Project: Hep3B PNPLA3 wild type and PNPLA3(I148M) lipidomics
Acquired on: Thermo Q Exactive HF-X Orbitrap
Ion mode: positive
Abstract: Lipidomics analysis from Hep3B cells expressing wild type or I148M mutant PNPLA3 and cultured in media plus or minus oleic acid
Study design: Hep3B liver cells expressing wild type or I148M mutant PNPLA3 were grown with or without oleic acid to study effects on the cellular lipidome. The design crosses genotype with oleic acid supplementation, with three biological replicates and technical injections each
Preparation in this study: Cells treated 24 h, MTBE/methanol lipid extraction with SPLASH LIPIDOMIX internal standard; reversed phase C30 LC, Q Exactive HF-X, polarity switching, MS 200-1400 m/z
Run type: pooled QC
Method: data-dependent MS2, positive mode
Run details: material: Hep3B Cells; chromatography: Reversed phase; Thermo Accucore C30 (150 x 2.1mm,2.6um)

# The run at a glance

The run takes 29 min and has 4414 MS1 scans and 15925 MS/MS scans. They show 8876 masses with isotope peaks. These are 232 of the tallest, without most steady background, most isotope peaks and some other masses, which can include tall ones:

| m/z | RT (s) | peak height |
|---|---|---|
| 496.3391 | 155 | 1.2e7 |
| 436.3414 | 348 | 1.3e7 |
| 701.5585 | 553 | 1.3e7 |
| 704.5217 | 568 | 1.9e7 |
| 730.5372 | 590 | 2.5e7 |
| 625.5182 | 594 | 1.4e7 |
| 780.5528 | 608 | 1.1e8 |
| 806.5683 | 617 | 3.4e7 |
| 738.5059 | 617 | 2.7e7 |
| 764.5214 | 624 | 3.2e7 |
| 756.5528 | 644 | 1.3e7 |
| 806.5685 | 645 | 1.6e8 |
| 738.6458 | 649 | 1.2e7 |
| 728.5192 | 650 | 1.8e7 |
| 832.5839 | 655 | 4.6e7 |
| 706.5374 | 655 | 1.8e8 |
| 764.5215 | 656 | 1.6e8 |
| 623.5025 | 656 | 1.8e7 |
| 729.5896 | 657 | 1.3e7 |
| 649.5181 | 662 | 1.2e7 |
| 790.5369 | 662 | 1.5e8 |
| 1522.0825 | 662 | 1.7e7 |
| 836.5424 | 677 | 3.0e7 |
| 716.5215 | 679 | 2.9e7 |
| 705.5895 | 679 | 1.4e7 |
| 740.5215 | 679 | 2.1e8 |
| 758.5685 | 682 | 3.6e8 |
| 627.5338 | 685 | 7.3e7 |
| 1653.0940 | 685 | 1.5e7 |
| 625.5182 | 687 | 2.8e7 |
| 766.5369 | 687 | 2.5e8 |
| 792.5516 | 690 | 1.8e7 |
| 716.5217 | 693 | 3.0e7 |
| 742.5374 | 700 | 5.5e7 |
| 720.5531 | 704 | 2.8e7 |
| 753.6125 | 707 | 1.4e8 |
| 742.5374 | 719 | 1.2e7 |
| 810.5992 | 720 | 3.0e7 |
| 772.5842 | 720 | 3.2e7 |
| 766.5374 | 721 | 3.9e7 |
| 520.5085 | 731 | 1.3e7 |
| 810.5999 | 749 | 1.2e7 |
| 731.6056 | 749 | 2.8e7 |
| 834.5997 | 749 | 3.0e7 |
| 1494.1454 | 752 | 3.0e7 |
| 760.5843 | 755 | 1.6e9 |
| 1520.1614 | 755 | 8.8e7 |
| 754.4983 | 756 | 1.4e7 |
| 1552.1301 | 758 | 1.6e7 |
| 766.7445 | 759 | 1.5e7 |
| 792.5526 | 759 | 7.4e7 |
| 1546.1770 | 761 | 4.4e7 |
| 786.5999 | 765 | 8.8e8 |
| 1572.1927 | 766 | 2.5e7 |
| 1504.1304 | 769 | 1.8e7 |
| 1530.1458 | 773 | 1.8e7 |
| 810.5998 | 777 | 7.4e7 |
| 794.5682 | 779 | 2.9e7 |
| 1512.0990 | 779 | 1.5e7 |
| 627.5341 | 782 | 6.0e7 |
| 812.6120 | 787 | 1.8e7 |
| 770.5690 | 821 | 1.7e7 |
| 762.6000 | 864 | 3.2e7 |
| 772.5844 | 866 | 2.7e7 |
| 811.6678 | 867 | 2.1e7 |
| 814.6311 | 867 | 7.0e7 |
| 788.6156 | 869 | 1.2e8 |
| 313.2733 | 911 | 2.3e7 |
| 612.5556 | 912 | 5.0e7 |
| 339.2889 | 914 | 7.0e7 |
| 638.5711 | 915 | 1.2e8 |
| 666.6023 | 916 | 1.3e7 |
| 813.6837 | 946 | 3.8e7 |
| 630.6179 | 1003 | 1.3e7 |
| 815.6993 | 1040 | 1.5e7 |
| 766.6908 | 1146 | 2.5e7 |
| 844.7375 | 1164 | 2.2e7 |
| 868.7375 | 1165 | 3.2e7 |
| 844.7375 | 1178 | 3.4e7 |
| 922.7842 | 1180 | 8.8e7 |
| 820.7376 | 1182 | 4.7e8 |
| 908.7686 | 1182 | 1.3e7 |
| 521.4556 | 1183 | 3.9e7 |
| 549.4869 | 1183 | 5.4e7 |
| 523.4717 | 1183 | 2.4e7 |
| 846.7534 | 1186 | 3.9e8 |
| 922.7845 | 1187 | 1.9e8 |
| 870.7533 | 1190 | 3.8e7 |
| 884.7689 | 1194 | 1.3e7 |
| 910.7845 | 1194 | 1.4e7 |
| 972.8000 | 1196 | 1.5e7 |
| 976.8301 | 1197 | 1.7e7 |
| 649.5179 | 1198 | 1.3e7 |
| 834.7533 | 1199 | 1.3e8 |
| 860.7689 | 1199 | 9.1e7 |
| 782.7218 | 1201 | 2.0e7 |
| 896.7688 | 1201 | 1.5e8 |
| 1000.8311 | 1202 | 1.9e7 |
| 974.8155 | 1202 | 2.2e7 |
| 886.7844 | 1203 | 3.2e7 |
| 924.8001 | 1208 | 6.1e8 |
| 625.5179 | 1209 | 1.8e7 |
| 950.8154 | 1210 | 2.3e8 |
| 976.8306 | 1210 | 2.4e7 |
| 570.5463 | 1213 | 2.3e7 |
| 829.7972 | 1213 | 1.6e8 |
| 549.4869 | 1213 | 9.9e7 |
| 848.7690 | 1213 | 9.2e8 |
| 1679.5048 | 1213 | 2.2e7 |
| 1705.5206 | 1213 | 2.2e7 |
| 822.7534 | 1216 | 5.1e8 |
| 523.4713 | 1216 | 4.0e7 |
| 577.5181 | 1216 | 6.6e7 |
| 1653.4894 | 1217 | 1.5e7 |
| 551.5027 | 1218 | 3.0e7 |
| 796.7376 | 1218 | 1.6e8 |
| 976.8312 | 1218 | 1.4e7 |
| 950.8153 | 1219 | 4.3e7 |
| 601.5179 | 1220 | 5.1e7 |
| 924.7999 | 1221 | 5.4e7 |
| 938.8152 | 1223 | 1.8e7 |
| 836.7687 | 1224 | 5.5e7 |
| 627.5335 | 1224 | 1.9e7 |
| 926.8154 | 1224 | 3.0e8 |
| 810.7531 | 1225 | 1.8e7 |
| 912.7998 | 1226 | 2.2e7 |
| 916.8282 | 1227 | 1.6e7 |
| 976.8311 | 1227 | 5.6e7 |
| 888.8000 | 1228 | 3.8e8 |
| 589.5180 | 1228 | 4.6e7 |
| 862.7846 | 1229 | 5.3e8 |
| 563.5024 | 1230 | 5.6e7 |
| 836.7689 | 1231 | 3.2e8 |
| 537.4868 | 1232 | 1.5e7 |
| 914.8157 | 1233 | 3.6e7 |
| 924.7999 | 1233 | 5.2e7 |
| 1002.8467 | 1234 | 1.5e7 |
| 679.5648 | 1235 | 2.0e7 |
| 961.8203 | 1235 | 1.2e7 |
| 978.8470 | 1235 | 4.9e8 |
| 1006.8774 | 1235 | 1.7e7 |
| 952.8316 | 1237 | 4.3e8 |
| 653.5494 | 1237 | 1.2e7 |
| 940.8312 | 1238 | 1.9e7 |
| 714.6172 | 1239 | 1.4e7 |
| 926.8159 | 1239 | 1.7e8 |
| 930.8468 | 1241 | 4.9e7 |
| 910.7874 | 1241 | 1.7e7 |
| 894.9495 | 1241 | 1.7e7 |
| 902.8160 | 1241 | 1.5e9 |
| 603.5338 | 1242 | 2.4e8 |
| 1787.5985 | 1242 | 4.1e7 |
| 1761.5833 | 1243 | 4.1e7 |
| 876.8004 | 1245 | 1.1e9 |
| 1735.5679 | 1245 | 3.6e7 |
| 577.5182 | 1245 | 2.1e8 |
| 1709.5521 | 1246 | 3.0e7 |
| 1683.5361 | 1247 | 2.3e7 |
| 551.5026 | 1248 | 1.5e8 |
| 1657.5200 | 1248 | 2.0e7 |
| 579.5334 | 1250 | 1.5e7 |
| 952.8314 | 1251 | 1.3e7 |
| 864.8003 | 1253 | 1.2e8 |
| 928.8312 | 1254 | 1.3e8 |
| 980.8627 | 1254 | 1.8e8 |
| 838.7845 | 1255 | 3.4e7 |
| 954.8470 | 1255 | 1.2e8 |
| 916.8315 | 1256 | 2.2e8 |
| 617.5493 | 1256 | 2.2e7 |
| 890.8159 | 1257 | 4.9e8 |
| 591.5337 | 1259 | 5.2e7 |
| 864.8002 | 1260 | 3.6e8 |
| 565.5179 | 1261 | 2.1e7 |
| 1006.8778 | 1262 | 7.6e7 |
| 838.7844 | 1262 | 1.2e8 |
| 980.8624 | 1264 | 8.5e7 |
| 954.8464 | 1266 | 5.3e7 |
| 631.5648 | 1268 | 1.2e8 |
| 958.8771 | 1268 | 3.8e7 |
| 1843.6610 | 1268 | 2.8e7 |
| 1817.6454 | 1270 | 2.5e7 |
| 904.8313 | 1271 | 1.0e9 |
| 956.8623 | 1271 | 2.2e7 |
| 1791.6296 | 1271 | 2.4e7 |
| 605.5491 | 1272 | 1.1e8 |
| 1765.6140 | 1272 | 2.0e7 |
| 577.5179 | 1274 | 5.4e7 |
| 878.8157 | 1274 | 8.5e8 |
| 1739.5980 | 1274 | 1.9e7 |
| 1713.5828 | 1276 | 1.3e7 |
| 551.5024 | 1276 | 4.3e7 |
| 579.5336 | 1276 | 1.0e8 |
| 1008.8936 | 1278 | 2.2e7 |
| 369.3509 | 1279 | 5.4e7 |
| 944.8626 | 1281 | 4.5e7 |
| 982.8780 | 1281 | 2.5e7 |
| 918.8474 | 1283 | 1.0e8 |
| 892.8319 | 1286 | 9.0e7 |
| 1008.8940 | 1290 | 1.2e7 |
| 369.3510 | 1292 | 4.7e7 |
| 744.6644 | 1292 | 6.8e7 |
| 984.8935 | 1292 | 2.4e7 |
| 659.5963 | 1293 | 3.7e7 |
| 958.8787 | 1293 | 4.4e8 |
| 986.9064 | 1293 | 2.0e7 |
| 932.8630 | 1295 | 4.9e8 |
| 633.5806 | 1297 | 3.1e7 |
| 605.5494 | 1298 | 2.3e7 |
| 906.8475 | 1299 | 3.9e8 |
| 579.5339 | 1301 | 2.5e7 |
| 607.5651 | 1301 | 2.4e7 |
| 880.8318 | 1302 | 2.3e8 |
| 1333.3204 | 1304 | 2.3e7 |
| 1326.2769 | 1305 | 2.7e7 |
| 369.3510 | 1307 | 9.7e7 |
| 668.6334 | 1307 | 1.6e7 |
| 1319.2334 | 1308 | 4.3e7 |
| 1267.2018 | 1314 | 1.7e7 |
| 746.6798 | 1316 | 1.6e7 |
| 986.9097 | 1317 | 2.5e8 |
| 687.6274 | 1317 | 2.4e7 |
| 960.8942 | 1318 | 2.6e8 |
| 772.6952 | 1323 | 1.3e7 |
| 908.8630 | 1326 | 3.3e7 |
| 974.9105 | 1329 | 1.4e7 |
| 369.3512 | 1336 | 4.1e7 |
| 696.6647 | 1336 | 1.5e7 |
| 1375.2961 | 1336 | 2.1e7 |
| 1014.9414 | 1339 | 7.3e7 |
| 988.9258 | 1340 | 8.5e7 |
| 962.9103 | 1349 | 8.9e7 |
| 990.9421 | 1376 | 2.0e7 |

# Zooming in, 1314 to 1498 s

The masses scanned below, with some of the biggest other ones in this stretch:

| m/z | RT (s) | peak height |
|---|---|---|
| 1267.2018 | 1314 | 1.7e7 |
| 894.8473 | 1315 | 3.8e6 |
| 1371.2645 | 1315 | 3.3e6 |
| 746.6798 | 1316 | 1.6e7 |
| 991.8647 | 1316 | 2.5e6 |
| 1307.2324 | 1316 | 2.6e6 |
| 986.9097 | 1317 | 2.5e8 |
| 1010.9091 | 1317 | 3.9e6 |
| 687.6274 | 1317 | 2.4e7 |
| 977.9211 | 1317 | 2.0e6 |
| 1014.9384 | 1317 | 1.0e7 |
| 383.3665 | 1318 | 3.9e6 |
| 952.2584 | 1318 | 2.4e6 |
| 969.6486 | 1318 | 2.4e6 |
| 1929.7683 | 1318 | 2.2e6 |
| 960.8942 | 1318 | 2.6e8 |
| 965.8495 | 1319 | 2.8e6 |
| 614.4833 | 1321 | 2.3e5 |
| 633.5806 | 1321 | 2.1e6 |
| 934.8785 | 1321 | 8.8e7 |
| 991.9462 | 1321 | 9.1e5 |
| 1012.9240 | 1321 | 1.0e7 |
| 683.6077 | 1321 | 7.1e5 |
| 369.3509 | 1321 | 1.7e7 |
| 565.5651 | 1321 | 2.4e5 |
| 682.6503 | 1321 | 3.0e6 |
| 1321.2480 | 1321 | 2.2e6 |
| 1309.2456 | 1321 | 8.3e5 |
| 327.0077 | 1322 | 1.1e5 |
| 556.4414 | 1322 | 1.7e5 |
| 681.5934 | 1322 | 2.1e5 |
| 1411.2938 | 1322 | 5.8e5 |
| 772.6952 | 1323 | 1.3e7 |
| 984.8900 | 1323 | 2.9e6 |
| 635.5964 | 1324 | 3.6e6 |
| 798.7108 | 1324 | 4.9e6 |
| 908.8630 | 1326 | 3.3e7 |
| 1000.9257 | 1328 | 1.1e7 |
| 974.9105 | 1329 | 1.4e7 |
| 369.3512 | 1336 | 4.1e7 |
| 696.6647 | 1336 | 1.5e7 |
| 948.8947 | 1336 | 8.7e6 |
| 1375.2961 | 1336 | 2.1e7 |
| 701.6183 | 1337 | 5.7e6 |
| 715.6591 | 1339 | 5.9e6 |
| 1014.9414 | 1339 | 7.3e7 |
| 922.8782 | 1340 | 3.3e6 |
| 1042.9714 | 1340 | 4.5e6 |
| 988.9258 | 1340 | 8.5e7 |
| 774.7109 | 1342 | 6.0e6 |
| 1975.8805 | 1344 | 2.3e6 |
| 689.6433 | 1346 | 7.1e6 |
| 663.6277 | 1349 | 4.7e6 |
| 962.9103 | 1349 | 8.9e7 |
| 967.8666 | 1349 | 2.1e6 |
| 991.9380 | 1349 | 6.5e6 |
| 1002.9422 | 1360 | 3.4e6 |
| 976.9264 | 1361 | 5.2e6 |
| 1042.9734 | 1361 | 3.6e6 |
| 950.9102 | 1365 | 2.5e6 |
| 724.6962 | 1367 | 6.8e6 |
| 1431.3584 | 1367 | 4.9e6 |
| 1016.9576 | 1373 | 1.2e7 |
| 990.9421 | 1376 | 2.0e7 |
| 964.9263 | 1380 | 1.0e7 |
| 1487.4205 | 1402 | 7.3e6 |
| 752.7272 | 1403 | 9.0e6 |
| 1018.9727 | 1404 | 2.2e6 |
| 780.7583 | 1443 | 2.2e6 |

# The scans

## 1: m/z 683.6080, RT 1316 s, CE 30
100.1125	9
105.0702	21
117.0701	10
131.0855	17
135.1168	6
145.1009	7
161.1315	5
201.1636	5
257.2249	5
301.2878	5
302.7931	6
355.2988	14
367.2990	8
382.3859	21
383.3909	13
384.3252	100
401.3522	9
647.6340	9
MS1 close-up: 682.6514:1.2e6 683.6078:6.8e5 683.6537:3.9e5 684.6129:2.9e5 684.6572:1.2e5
Unknown.

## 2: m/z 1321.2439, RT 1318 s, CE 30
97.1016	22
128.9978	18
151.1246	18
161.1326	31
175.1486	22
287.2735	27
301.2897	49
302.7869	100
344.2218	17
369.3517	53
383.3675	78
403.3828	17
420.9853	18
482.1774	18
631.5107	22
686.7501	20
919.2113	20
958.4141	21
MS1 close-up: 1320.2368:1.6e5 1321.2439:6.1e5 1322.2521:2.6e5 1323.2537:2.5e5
Not annotated.

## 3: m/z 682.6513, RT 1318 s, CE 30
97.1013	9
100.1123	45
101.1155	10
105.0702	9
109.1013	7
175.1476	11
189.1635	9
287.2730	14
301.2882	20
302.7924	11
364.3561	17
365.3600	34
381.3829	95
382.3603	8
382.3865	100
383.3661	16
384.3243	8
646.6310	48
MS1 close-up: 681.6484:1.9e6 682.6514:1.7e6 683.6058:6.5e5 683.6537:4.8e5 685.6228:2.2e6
No confident match or formula.

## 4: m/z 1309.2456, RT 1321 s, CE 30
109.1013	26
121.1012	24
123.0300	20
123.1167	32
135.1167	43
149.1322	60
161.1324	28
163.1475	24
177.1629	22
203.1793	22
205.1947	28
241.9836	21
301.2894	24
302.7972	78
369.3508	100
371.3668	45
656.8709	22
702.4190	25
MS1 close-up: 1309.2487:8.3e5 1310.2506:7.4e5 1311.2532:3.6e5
No annotation.

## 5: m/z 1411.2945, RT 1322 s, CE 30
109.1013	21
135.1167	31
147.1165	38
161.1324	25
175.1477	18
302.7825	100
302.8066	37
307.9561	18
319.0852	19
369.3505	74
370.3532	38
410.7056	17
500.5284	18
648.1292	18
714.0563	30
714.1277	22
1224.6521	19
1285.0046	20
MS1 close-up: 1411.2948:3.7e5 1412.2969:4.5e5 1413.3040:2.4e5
Not annotated.

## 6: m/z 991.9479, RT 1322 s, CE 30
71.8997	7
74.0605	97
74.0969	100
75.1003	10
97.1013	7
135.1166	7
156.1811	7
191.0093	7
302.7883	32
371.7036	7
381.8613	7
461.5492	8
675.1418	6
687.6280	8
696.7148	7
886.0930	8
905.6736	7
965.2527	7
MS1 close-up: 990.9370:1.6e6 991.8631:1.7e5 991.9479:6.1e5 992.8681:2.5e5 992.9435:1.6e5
No annotation.

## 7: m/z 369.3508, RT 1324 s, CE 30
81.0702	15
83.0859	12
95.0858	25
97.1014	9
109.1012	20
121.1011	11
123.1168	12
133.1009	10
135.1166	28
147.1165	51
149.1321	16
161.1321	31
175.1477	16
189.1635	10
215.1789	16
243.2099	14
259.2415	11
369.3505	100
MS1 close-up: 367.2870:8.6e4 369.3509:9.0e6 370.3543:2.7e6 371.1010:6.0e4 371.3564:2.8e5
Ion formula C27H45+; adduct and structure open. May be an in-source fragment. (p = 1.00).
Peaks: 369.3505 = precursor; 189.1635 = C14H21+; 175.1477 = C13H19+; 161.1321 = C12H17+; 149.1321 = C11H17+; 147.1165 = C11H15+; 135.1166 = C10H15+; 133.1009 = C10H13+; 123.1168 = C9H15+; 121.1011 = C9H13+; 109.1012 = C8H13+; 97.1014 = C7H13+; 95.0858 = C7H11+; 83.0859 = C6H11+; 81.0702 = C6H9+

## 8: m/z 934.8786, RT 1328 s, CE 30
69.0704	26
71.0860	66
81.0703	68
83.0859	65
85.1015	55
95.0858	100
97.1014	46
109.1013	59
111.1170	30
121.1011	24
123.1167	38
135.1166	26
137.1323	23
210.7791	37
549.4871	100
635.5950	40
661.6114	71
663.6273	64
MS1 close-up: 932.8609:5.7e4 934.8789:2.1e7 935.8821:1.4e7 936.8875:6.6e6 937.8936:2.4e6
triacylglycerol; TG 56:1; C59H112O6; [M+NH4]+. Only the total of carbons and double bonds is known.
Peaks: 137.1323 = C10H17+; 135.1166 = C10H15+; 123.1167 = C9H15+; 121.1011 = C9H13+; 111.1170 = C8H15+; 109.1013 = C8H13+; 97.1014 = C7H13+; 95.0858 = C7H11+; 85.1015 = C6H13+; 83.0859 = C6H11+; 81.0703 = C6H9+; 71.0860 = C5H11+; 69.0704 = C5H9+

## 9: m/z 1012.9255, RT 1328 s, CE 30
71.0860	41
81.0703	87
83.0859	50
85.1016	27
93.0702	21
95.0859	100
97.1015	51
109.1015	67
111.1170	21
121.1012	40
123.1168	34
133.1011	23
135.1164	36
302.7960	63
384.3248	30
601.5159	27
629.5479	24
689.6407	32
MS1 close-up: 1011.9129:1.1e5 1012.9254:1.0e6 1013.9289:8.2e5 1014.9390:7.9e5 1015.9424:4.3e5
Ion C65H122NO6+, likely [M+NH4]+ of C65H118O6; structure open. (p = 0.92).
Peaks: 135.1164 = C10H15+; 133.1011 = C10H13+; 123.1168 = C9H15+; 121.1012 = C9H13+; 111.1170 = C8H15+; 109.1015 = C8H13+; 97.1015 = C7H13+; 95.0859 = C7H11+; 93.0702 = C7H9+; 85.1016 = C6H13+; 83.0859 = C6H11+; 81.0703 = C6H9+; 71.0860 = C5H11+

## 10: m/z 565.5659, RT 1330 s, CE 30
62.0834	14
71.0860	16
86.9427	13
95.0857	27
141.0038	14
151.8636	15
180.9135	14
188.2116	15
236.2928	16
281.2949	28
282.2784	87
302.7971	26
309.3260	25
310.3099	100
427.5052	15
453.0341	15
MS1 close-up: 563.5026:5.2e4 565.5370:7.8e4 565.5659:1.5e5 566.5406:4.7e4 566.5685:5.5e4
Best ion formula, uncertain: C36H73N2O2+.

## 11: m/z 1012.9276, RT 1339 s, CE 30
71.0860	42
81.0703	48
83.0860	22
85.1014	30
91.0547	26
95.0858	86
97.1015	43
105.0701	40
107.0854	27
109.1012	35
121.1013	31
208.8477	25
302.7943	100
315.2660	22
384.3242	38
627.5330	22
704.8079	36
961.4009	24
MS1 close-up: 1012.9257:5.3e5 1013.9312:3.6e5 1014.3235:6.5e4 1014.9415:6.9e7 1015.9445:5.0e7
Best ion formula, uncertain: C65H122NO6+. A better scan would help confirm this. (p = 0.73).
Peaks: 121.1013 = C9H13+; 109.1012 = C8H13+; 107.0854 = C8H11+; 105.0701 = C8H9+; 97.1015 = C7H13+; 95.0858 = C7H11+; 91.0547 = C7H7+; 85.1014 = C6H13+; 83.0860 = C6H11+; 81.0703 = C6H9+; 71.0860 = C5H11+

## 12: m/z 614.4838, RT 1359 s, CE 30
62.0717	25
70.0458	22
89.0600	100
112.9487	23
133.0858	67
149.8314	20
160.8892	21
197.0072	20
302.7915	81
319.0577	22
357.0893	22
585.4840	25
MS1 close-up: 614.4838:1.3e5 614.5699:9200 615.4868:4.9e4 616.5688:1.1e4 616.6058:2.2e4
Unknown.

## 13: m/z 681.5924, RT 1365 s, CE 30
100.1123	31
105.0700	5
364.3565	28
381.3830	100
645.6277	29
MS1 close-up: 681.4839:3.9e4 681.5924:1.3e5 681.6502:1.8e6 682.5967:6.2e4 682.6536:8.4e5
Unassigned. The spectrum may be mixed.

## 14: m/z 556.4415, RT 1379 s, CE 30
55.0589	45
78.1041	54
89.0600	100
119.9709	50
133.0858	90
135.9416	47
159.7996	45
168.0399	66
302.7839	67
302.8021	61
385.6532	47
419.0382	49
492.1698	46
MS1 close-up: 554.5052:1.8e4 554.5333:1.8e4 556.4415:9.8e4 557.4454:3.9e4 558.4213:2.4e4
Ion C28H62NO9+, likely [M+NH4]+ of C28H58O9; structure open. Some main peaks are unassigned, so the spectrum may be mixed.

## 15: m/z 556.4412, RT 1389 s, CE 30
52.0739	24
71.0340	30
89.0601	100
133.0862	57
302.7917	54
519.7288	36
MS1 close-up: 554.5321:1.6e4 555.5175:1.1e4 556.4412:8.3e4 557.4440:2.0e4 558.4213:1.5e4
Ion C28H62NO9+, likely [M+NH4]+ of C28H58O9; structure open. (p = 0.71). Likely class: Organooxygen compounds.
Peaks: 133.0862 = C6H13O3+; 89.0601 = C4H9O2+
Ranked candidates for C28H58O9 [M+NH4]+: 46% Octaethylene glycol monododecyl ether, CCCCCCCCCCCCOCCOCCOCCOCCOCCOCCOCCOCCO; 7% CCCCCCOCCOCCOCCOCCOCCOCCOCCOCCOCCCCCC; 6% CCCCCCCOCCOCCOCCOCCOCCOCCOCCOCCOCCCCC; 41% not listed

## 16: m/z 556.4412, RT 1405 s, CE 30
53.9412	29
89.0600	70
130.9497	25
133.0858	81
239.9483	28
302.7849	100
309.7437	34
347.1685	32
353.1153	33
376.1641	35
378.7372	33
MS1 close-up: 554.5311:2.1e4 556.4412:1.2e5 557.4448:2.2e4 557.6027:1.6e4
Ion C28H62NO9+, likely [M+NH4]+ of C28H58O9; structure open. Some main peaks are unassigned, so the spectrum may be mixed.

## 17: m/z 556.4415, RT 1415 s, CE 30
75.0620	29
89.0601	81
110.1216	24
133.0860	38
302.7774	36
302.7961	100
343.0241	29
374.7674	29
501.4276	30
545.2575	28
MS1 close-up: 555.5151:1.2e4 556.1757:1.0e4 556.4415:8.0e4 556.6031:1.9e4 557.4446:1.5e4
Best ion formula, uncertain: C28H62NO9+. Some main peaks are unassigned, so the spectrum may be mixed.

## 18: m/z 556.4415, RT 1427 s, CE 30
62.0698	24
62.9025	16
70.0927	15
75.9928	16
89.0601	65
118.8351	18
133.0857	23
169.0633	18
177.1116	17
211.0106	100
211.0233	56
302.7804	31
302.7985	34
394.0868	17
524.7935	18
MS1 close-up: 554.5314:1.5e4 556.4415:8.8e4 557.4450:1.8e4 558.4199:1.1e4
Ion formula C28H62NO9+; adduct and structure open.

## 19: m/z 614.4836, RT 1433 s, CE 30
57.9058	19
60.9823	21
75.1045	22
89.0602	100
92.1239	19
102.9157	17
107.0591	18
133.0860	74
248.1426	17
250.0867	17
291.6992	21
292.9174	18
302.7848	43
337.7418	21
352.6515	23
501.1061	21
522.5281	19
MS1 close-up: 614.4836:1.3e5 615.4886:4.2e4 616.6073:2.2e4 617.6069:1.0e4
Not annotated.

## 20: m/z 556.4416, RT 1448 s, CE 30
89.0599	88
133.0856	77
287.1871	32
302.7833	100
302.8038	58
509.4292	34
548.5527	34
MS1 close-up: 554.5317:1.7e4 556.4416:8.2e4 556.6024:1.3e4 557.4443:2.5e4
Best ion formula, uncertain: C28H62NO9+.

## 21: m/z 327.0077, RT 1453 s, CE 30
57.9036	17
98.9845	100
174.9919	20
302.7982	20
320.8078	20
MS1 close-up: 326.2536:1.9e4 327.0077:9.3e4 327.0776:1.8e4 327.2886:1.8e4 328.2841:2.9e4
Ion formula C9H19Cl3O4P+; adduct and structure open. (p = 0.93). Likely class: Organic phosphoric acids and derivatives.
Ranked candidates for C9H18Cl3O4P [M+H]+: 28% Tris(1-chloro-2-propyl)phosphate, CC(CCl)OP(=O)(OC(C)CCl)OC(C)CCl; 10% Tris(2-chloropropyl) phosphate, CC(Cl)COP(=O)(OCC(C)Cl)OCC(C)Cl; 62% not listed

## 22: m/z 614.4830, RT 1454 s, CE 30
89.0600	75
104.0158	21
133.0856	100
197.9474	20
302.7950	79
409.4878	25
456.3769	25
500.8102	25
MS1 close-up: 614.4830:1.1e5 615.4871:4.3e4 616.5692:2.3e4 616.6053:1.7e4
Best ion formula, uncertain: C31H68NO10+.

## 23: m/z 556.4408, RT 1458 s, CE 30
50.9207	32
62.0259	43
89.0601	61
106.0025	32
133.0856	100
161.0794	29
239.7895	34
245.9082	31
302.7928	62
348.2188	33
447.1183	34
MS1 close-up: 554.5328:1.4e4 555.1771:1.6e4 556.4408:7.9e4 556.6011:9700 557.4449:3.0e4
[M+NH4]+ of C28H58O9; a weak lead is Octaethylene glycol monododecyl ether, CCCCCCCCCCCCOCCOCCOCCOCCOCCOCCOCCOCCO or something close to it. Some main peaks are unassigned, so the spectrum may be mixed.

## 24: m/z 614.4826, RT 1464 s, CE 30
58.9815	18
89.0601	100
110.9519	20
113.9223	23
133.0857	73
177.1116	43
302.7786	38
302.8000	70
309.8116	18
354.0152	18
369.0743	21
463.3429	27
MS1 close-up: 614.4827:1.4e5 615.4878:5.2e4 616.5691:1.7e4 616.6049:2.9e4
Best ion formula, uncertain: C31H68NO10+. Some main peaks are unassigned, so the spectrum may be mixed.

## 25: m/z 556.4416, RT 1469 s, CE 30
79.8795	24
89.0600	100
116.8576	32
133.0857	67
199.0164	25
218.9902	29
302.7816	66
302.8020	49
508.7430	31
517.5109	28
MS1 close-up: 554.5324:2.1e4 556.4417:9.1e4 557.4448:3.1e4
Best ion formula, uncertain: C28H62NO9+. Some main peaks are unassigned, so the spectrum may be mixed.

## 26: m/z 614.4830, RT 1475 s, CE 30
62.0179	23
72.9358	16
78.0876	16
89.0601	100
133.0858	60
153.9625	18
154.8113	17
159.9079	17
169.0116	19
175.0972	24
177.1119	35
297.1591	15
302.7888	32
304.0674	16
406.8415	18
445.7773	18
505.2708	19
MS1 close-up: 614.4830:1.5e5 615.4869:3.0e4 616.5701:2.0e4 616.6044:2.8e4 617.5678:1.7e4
Ion C31H68NO10+, likely [M+NH4]+ of C31H64O10; structure open.

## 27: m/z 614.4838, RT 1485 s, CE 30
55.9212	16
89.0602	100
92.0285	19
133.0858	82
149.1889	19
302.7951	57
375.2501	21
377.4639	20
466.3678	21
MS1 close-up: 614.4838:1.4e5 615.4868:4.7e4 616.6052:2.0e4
Best ion formula, uncertain: C31H68NO10+. A better scan would help confirm this. (p = 0.73).
Peaks: 133.0858 = C6H13O3+; 89.0602 = C4H9O2+
Ranked candidates for C31H64O10 [M+NH4]+: 24% CCCCCCCCCCCCCOCCOCCOCCOCCOCCOCCOCCOCCOCCO; 76% not listed

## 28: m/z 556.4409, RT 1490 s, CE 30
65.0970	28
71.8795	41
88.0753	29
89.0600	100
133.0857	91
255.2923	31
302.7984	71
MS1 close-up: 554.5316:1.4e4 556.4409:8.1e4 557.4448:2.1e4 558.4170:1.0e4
Best ion formula, uncertain: C28H62NO9+. (p = 0.71).
Peaks: 133.0857 = C6H13O3+; 89.0600 = C4H9O2+

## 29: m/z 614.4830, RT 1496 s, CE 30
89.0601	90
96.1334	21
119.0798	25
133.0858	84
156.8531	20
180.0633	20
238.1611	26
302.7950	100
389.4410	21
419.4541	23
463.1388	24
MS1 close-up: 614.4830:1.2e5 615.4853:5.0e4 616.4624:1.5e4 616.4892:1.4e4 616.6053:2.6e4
Best ion formula, uncertain: C31H68NO10+.

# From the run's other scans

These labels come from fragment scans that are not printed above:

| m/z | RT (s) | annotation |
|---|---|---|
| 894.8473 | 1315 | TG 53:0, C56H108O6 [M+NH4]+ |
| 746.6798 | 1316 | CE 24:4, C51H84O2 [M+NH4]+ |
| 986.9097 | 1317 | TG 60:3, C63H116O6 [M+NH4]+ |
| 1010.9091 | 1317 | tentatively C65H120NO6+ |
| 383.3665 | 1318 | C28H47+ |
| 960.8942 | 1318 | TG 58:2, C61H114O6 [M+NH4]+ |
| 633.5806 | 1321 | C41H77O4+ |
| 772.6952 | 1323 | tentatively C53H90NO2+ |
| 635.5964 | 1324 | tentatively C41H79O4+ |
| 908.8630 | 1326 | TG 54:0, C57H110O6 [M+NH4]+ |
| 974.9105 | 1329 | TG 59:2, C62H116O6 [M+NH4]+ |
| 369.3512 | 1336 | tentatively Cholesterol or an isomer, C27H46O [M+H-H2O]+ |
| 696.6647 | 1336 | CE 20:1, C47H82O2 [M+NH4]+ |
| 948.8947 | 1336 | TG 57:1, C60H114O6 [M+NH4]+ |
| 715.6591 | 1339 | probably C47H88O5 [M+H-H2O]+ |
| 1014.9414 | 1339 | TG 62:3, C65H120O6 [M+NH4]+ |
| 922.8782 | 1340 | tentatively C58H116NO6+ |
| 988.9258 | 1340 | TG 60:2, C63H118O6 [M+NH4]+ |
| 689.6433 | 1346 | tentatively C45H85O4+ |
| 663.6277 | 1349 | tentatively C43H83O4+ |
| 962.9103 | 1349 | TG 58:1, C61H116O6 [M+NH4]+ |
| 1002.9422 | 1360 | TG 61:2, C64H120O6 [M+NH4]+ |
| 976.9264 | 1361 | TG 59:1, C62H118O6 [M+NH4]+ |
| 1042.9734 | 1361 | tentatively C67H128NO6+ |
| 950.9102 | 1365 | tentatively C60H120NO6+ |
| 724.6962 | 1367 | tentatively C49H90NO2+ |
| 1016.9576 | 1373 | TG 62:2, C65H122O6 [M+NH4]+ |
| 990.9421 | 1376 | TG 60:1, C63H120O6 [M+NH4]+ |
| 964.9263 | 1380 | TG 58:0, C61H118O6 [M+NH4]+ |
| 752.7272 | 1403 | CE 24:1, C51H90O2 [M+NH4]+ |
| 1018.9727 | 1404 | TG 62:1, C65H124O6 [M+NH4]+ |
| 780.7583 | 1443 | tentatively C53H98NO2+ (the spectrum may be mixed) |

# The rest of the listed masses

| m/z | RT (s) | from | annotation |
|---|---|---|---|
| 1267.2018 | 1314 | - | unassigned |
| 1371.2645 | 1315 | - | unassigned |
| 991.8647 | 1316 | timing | probably [M+Na]+ of the molecule that gives 986.9097 (TG 60:3) |
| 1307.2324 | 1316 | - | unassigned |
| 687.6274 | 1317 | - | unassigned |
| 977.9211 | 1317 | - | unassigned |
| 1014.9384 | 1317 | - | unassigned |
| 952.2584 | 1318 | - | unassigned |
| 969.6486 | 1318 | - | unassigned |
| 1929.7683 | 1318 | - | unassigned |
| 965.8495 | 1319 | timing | probably [M+Na]+ of the molecule that gives 960.8942 (TG 58:2) |
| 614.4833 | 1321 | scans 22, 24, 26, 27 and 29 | probably C31H64O10 [M+NH4]+ |
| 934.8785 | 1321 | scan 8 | TG 56:1, C59H112O6 [M+NH4]+ |
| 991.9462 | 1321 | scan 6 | unassigned |
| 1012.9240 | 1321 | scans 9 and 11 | probably C65H118O6 [M+NH4]+ |
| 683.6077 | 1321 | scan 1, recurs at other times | unassigned (perhaps background, or a peak's tail) |
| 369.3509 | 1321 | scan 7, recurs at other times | C27H45+ (perhaps background, or a peak's tail) |
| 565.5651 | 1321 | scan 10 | tentatively C36H73N2O2+ |
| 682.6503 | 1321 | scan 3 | unassigned |
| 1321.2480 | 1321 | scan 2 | unassigned |
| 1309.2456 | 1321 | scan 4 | unassigned |
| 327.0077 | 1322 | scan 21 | C9H19Cl3O4P+ |
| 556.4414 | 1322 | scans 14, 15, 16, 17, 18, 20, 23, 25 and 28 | tentatively Octaethylene glycol monododecyl ether or an isomer, C28H58O9 [M+NH4]+ (the spectrum may be mixed), usually a lab contaminant |
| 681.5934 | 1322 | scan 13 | unassigned |
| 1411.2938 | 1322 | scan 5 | unassigned |
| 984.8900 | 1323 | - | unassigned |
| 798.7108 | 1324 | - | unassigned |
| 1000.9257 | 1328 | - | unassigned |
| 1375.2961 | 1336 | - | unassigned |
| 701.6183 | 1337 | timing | probably [M+Na]+ of the molecule that gives 696.6647 (CE 20:1) |
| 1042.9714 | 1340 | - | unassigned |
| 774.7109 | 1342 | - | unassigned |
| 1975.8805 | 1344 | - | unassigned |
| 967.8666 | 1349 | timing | probably [M+Na]+ of the molecule that gives 962.9103 (TG 58:1) |
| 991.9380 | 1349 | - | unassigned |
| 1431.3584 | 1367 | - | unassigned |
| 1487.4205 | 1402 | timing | probably [2M+NH4]+ of the molecule that gives 752.7272 (CE 24:1) |

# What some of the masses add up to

- At 1317 s, 2 masses probably come from one molecule, TG 60:3 (C63H116O6): 986.9097 [M+NH4]+ and 991.8647 [M+Na]+.
- At 1318 s, 2 masses probably come from one molecule, TG 58:2 (C61H114O6): 960.8942 [M+NH4]+ and 965.8495 [M+Na]+.
- At 1336 s, 2 masses probably come from one molecule, CE 20:1 (C47H82O2): 696.6647 [M+NH4]+ and 701.6183 [M+Na]+.
- At 1349 s, 2 masses probably come from one molecule, TG 58:1 (C61H116O6): 962.9103 [M+NH4]+ and 967.8666 [M+Na]+.
- At 1403 s, 2 masses probably come from one molecule, CE 24:1 (C51H90O2): 752.7272 [M+NH4]+ and 1487.4205 [2M+NH4]+.